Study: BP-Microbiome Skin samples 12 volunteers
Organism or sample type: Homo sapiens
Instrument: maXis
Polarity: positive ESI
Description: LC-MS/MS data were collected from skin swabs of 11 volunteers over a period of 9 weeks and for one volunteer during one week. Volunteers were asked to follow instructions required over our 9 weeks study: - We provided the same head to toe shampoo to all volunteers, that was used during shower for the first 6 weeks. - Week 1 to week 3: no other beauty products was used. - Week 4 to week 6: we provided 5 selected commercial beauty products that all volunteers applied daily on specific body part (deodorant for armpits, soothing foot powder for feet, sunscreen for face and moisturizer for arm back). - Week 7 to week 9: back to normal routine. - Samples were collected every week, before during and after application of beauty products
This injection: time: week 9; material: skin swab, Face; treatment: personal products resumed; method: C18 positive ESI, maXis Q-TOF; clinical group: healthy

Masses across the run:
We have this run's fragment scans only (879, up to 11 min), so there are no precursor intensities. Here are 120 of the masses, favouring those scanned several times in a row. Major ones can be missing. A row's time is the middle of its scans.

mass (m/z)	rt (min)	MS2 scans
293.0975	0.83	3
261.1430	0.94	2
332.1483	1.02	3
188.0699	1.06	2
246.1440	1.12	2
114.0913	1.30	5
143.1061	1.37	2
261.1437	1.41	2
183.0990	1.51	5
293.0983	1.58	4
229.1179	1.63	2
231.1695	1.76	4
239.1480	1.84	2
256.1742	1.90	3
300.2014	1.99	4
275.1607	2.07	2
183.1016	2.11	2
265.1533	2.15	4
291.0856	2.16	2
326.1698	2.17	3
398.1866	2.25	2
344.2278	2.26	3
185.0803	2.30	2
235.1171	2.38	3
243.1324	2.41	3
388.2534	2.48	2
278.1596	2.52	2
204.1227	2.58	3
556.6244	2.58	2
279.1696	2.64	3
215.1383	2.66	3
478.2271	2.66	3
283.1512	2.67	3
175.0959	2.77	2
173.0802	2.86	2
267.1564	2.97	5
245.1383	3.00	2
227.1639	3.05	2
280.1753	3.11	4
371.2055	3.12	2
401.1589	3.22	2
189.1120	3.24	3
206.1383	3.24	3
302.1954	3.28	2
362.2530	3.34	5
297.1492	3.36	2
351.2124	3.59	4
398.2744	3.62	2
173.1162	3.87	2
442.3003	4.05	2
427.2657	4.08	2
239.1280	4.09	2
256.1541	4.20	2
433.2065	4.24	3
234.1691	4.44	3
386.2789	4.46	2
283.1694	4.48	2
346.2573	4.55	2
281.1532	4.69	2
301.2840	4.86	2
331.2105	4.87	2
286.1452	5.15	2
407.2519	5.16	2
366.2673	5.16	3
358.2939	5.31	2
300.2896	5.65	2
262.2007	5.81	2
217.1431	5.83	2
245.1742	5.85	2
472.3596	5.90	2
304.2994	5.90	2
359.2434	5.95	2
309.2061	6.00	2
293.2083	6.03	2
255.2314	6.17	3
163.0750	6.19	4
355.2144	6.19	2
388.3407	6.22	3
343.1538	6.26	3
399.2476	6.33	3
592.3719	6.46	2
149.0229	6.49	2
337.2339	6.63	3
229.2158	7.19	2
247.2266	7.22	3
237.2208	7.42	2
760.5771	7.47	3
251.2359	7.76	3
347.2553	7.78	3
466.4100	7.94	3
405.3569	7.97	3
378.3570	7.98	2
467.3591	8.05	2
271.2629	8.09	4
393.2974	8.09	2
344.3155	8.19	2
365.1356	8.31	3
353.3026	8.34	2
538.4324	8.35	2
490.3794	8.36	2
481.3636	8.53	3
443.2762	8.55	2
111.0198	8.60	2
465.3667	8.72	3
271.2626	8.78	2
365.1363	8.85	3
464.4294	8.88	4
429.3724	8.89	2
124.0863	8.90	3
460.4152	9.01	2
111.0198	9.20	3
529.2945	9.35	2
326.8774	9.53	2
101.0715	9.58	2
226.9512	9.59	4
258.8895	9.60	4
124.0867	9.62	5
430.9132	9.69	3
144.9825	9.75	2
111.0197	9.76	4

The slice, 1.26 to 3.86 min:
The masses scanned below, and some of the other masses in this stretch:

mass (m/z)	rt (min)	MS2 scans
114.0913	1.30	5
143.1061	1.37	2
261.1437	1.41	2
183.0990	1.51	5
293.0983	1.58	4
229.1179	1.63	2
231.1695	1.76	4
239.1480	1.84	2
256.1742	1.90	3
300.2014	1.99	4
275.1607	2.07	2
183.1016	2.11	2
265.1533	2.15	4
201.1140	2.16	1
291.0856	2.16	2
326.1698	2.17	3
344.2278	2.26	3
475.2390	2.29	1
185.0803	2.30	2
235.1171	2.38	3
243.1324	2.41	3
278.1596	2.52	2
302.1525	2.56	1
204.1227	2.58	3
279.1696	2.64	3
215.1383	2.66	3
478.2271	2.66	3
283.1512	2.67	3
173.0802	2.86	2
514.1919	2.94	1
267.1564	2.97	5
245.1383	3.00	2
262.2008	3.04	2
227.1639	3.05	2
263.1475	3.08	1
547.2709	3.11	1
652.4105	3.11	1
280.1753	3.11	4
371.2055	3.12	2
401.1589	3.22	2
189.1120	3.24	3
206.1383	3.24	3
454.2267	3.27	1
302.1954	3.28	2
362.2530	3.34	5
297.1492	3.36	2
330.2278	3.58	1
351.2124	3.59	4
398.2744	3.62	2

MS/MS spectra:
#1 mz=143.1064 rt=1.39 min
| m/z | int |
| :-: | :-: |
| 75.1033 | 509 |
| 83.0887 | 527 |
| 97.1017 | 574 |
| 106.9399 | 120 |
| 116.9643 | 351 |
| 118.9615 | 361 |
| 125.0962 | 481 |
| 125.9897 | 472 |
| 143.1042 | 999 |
Mass differences fit H2O to 125.0962, CH2O2 to 97.1017. Small ions: 97.1017 C7H13+. No confident formula. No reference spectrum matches.

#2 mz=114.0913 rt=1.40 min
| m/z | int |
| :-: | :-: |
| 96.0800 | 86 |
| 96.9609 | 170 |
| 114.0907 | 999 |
Ion formula probably C6H12NO+. A better scan would help confirm this.

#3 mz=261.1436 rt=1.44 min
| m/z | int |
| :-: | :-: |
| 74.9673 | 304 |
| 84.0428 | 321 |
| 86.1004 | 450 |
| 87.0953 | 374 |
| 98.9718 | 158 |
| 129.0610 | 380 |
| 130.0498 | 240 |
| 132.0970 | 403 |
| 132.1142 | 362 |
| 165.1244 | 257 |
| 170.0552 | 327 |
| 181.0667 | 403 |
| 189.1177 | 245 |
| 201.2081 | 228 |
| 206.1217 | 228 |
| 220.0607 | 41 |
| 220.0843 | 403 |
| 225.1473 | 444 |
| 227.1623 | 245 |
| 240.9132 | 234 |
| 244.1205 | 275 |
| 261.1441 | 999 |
The ion is C11H21N2O5+. A better scan would help confirm this. Much of the strong signal is not assigned to this ion.

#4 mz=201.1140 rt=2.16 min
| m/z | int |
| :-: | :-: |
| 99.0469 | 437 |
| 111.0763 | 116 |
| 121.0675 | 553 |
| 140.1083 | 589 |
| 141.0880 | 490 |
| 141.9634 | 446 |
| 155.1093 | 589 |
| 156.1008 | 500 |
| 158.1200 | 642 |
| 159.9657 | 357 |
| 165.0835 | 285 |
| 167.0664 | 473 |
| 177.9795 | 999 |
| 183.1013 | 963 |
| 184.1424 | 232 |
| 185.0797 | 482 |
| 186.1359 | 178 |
The ion is C10H17O4+. This ion alone may not settle the call. Much of the strong signal is not assigned to this ion.

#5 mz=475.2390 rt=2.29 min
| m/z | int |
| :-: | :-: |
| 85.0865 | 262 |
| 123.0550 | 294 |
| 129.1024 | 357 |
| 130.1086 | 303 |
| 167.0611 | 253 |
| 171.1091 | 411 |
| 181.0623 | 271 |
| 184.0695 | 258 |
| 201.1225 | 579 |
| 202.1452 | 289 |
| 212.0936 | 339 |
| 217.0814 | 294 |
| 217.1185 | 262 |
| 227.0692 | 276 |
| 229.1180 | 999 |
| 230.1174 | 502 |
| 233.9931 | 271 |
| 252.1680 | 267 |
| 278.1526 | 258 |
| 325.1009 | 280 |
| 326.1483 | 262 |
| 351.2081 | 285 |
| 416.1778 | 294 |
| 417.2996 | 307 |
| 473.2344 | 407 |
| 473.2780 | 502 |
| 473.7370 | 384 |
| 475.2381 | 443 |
No confident formula. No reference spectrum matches.

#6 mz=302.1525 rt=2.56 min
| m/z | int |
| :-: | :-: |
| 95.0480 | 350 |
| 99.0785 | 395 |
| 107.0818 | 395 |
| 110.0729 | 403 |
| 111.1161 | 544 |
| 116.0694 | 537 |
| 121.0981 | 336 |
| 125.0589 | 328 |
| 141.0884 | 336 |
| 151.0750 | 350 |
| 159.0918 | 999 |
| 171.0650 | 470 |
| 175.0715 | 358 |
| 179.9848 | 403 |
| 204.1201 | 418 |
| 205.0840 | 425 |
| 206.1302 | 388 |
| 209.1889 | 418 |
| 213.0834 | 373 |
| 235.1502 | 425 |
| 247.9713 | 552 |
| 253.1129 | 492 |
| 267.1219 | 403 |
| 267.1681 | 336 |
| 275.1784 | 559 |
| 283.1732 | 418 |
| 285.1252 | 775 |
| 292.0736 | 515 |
Mass differences fit NH3 to 285.1252. Small ions: 116.0694 C5H10NO2+, 111.1161 C8H15+. No confident formula. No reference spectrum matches.

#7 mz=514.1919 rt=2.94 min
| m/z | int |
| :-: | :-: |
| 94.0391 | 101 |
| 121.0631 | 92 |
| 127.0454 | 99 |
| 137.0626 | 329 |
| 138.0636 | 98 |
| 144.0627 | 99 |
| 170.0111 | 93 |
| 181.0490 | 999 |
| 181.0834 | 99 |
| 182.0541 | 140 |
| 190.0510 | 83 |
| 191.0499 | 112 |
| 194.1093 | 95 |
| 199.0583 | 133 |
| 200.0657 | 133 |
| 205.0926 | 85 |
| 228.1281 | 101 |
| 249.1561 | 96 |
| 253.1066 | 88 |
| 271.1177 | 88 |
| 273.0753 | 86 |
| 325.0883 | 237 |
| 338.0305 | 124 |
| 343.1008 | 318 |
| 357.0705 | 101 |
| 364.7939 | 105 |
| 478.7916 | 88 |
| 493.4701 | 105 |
C23H32NO12+; most likely C23H28O12 as [M+NH4]+. No structure assigned. (p = 0.80).
Ranked candidates for C23H28O12 [M+NH4]+:
- COc1cc(C(=O)OCC2OC(OCCc3ccc(O)c(O)c3)C(O)C(O)C2O)cc(OC)c1O: 0.13
- COc1cc(C(=O)OCC2OC(Oc3ccc(CCO)cc3O)C(O)C(O)C2O)cc(OC)c1O: 0.07
- COc1cc(C(=O)OCC2OC(Oc3cc(CCO)ccc3O)C(O)C(O)C2O)cc(OC)c1O: 0.06
- COc1cc(CO)ccc1OC1OC(COC(=O)c2cc(OC)c(O)c(OC)c2)C(O)C(O)C1O: 0.06
- COc1ccc(OCC2OC(OC(=O)c3cc(OC)c(O)c(OC)c3)C(O)C(O)C2O)cc1OC: 0.03
- something else: 0.65
Peak assignments:
- 181.0490: C9H9O4+
- 190.0510: C10H8NO3+
- 199.0583: C9H11O5+
- 253.1066: C13H17O5+
- 271.1177: C13H19O6+
- 273.0753: C15H13O5+
- 343.1008: C15H19O9+

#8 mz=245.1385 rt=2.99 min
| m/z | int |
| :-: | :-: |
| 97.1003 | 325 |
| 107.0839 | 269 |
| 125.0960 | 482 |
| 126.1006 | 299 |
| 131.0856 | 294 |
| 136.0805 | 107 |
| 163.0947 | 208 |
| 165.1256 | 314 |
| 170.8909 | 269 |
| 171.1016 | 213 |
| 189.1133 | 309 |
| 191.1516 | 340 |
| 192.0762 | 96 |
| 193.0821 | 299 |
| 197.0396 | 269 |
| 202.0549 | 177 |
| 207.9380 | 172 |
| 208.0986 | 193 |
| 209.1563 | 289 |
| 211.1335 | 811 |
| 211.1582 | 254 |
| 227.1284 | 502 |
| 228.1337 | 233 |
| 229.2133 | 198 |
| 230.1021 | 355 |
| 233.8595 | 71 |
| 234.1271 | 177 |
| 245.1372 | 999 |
Ion formula probably C12H21O5+.

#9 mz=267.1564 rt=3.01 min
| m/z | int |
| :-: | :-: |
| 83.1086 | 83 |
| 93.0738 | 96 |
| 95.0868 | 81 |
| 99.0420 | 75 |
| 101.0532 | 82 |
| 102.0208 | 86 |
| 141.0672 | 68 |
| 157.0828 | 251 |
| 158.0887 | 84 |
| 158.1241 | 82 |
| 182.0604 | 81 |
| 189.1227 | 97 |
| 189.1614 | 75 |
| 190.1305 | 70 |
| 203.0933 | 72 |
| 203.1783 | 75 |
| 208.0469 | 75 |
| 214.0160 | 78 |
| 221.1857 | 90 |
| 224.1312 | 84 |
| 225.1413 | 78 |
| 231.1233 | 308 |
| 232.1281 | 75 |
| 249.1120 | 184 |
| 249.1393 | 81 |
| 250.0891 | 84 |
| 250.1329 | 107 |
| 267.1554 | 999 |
The ion is C13H24NaO4+. This ion alone may not settle the call.

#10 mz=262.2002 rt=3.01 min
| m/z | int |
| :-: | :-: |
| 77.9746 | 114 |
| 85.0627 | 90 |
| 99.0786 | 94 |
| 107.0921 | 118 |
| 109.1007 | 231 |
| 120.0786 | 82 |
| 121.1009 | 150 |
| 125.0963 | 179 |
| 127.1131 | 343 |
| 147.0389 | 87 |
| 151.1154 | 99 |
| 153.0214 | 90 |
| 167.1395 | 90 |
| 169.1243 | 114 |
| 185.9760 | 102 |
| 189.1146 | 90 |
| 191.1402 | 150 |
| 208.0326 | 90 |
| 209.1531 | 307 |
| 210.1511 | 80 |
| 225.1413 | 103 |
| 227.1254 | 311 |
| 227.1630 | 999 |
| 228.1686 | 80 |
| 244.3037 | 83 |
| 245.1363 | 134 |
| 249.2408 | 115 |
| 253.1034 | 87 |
Ion formula probably C13H28NO4+. (p = 0.58).
Peak assignments:
- 109.1007: C8H13+
- 121.1009: C9H13+
- 125.0963: C8H13O+
- 127.1131: C8H15O+
- 209.1531: C13H21O2+ (2 H2O + NH3 lost)
- 227.1630: C13H23O3+ (H2O + NH3 lost)

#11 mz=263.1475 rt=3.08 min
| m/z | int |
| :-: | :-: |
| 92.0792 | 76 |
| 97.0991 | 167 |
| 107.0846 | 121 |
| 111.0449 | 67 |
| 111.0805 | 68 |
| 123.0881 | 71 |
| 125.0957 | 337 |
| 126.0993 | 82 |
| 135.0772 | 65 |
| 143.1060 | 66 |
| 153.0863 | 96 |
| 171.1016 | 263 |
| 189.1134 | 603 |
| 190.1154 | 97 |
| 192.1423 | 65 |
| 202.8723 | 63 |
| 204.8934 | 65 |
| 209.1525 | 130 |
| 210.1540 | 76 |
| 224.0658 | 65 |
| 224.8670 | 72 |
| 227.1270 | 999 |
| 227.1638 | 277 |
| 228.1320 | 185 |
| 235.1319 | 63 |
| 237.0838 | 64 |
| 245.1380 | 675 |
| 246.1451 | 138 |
A weak lead: MG 9:1;O2, C12H22O6, [M+H]+. (p = 0.69).
Peak assignments:
- 107.0846: C8H11+
- 111.0449: C6H7O2+
- 111.0805: C7H11O+
- 125.0957: C8H13O+
- 143.1060: C8H15O2+
- 171.1016: C9H15O3+ (C3H8O3 lost)
- 189.1134: C9H17O4+ (C3H6O2 lost)
- 227.1270: C12H19O4+ (2 H2O lost)
- 245.1380: C12H21O5+ (H2O lost)

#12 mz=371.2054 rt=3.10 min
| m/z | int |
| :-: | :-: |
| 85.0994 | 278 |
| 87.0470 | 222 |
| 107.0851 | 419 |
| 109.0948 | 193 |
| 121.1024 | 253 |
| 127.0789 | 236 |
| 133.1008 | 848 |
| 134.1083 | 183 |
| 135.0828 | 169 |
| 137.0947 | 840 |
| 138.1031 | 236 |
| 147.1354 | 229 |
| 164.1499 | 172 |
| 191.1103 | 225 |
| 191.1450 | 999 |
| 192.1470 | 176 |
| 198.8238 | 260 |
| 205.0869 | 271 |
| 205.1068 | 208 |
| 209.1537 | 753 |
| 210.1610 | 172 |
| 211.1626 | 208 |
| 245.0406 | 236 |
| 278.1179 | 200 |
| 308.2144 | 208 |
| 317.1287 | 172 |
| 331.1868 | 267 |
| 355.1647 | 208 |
Ion formula probably C19H31O7+. Much of the strong signal is not assigned to this ion.

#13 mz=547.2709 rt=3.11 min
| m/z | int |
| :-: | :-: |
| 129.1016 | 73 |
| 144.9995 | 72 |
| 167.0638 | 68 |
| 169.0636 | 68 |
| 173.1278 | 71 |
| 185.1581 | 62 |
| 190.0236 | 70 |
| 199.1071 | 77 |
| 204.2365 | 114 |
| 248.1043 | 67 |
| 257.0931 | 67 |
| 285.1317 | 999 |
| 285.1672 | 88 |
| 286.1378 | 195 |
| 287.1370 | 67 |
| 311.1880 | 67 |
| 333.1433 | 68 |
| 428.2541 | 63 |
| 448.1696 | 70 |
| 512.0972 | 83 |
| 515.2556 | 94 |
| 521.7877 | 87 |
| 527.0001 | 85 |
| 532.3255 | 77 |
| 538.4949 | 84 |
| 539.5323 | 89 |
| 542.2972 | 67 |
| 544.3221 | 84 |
Appears at about the same time as scan 11, and together they fit one molecule, C12H22O6, as [M+H]+ there and [2M+Na]+ here. A weak lead: MG 9:1;O2, C12H22O6, [2M+Na]+. This ion alone may not settle the call. (p = 0.51)

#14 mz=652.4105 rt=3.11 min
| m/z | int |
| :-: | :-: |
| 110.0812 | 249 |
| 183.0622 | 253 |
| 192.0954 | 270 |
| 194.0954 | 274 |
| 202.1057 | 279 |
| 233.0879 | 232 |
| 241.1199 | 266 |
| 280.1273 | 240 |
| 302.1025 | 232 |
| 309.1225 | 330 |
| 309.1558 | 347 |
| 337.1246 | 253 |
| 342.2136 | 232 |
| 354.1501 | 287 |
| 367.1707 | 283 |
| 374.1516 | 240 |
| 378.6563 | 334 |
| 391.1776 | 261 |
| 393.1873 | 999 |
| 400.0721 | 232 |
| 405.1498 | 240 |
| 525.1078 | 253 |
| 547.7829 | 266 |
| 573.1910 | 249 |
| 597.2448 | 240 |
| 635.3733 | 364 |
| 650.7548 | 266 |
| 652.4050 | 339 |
Ion formula probably C28H62NO15+. A better scan would help confirm this.

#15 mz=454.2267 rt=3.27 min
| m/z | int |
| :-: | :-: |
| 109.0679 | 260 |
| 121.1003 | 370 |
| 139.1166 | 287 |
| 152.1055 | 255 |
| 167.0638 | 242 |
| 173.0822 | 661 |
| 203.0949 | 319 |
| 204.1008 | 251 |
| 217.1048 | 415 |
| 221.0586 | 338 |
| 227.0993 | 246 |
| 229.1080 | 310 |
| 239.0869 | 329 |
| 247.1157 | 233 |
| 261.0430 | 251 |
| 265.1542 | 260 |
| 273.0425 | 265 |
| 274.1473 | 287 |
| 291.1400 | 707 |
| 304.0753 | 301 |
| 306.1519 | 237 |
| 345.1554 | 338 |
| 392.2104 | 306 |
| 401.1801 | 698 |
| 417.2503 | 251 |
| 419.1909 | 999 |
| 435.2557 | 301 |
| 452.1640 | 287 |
Mass differences fit H2O + NH3 to 419.1909. Ranked ion formulas (unconfirmed): C23H36NO6S+, score 0.21. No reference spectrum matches.

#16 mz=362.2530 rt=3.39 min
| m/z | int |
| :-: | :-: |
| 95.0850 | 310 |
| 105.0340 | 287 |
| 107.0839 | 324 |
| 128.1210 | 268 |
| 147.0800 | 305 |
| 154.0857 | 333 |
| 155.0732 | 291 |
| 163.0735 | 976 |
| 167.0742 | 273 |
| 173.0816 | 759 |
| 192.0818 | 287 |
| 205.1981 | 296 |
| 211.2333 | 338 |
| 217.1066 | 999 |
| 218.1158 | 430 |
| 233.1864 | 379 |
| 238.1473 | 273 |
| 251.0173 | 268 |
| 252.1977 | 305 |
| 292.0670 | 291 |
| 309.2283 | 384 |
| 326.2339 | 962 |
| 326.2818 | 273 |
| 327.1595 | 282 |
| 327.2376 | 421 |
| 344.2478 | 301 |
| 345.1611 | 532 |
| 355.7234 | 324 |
Ion formula probably C18H36NO6+. A better scan would help confirm this.

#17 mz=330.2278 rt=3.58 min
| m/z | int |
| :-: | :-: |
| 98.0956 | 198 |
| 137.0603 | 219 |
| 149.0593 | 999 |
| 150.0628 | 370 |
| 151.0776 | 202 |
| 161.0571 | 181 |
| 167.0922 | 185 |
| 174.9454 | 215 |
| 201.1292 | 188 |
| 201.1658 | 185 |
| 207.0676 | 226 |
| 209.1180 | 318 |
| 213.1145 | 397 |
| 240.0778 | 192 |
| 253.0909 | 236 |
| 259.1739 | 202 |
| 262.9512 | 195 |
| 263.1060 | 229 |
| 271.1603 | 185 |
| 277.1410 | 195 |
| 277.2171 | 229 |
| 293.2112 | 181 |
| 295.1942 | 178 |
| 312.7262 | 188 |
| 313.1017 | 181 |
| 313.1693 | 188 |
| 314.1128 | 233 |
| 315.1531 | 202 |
Ion formula probably C17H32NO5+. Much of the strong signal is not assigned to this ion.

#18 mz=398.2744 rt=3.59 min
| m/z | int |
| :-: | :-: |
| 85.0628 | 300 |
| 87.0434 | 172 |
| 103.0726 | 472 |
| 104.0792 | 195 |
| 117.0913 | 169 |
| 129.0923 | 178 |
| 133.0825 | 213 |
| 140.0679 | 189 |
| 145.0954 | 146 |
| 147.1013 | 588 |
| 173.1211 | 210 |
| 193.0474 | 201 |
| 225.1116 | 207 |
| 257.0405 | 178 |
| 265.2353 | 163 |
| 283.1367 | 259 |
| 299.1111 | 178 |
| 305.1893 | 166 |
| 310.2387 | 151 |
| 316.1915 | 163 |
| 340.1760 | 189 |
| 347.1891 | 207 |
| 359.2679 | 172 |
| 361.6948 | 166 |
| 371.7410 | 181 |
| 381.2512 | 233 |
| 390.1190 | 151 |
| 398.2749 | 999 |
Small ions: 129.0923 C7H13O2+, 87.0434 C4H7O2+. No confident formula. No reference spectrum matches.

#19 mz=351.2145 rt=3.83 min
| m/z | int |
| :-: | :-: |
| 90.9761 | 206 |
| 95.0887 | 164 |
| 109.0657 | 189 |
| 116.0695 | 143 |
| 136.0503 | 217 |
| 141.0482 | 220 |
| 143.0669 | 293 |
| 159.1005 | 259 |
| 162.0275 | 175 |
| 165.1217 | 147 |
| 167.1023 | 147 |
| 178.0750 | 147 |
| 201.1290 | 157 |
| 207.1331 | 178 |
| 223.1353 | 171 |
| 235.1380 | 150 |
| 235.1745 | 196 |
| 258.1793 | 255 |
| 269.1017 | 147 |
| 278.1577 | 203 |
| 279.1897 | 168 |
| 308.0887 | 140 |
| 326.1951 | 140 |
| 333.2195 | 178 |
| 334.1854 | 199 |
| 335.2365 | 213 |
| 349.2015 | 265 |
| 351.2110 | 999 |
Mass differences fit NH3 to 334.1854. Small ions: 165.1217 C6H17N2O3+, 116.0695 C5H10NO2+, 109.0657 C7H9O+. No confident formula. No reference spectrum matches.

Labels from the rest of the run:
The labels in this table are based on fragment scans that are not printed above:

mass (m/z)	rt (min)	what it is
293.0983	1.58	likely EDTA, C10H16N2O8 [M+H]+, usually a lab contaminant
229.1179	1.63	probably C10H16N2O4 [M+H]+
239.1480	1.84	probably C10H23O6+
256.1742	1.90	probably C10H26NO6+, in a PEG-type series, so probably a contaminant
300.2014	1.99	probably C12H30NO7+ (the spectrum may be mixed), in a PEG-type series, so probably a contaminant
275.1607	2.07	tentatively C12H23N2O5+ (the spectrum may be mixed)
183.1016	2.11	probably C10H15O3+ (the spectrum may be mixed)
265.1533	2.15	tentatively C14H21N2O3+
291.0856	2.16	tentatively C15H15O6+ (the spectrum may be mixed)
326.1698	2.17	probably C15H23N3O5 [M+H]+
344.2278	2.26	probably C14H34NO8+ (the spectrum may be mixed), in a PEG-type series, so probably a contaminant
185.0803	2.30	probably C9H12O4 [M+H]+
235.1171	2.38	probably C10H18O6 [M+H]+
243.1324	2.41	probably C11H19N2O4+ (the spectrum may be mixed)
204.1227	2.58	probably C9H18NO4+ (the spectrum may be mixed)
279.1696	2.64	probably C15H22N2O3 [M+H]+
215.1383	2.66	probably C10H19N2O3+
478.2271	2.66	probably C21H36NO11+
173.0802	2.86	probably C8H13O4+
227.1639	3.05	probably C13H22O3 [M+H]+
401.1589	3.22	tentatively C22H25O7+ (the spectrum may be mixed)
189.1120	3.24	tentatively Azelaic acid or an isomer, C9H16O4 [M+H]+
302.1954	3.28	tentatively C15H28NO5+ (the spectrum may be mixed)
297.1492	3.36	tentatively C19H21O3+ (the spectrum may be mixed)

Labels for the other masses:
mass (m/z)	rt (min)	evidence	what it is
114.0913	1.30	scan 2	tentatively C6H12NO+
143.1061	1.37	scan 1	unassigned
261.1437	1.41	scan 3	probably C11H21N2O5+ (the spectrum may be mixed)
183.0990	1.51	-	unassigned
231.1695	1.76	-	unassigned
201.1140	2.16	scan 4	probably C10H17O4+ (the spectrum may be mixed)
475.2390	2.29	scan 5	unassigned
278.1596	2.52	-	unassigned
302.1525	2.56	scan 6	unassigned
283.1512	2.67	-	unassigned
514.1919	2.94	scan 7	probably C23H28O12 [M+NH4]+
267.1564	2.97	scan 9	probably C13H24NaO4+
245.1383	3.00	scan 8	tentatively C12H21O5+
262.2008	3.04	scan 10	tentatively C13H28NO4+
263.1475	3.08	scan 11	tentatively MG 9:1;O2, C12H22O6 [M+H]+
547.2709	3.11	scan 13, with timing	probably [2M+Na]+ of the molecule that gives 263.1475 (tentatively MG 9:1;O2)
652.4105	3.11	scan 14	tentatively C28H62NO15+
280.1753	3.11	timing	probably [M+NH4]+ of the molecule that gives 263.1475 (tentatively MG 9:1;O2)
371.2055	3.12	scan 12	tentatively C19H31O7+ (the spectrum may be mixed)
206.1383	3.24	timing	probably [M+NH4]+ of the molecule that gives 189.1120 (tentatively Azelaic acid or an isomer)
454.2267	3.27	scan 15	unassigned
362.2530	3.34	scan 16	tentatively C18H36NO6+
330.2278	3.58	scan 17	tentatively C17H32NO5+ (the spectrum may be mixed)
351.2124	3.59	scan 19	unassigned
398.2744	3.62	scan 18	unassigned

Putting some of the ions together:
- At 3.08 min, 3 masses probably come from one molecule, tentatively MG 9:1;O2 (C12H22O6): 263.1475 [M+H]+, 280.1753 [M+NH4]+ and 547.2709 [2M+Na]+.
- At 3.24 min, 2 masses probably come from one molecule, tentatively Azelaic acid or an isomer (C9H16O4): 189.1120 [M+H]+ and 206.1383 [M+NH4]+.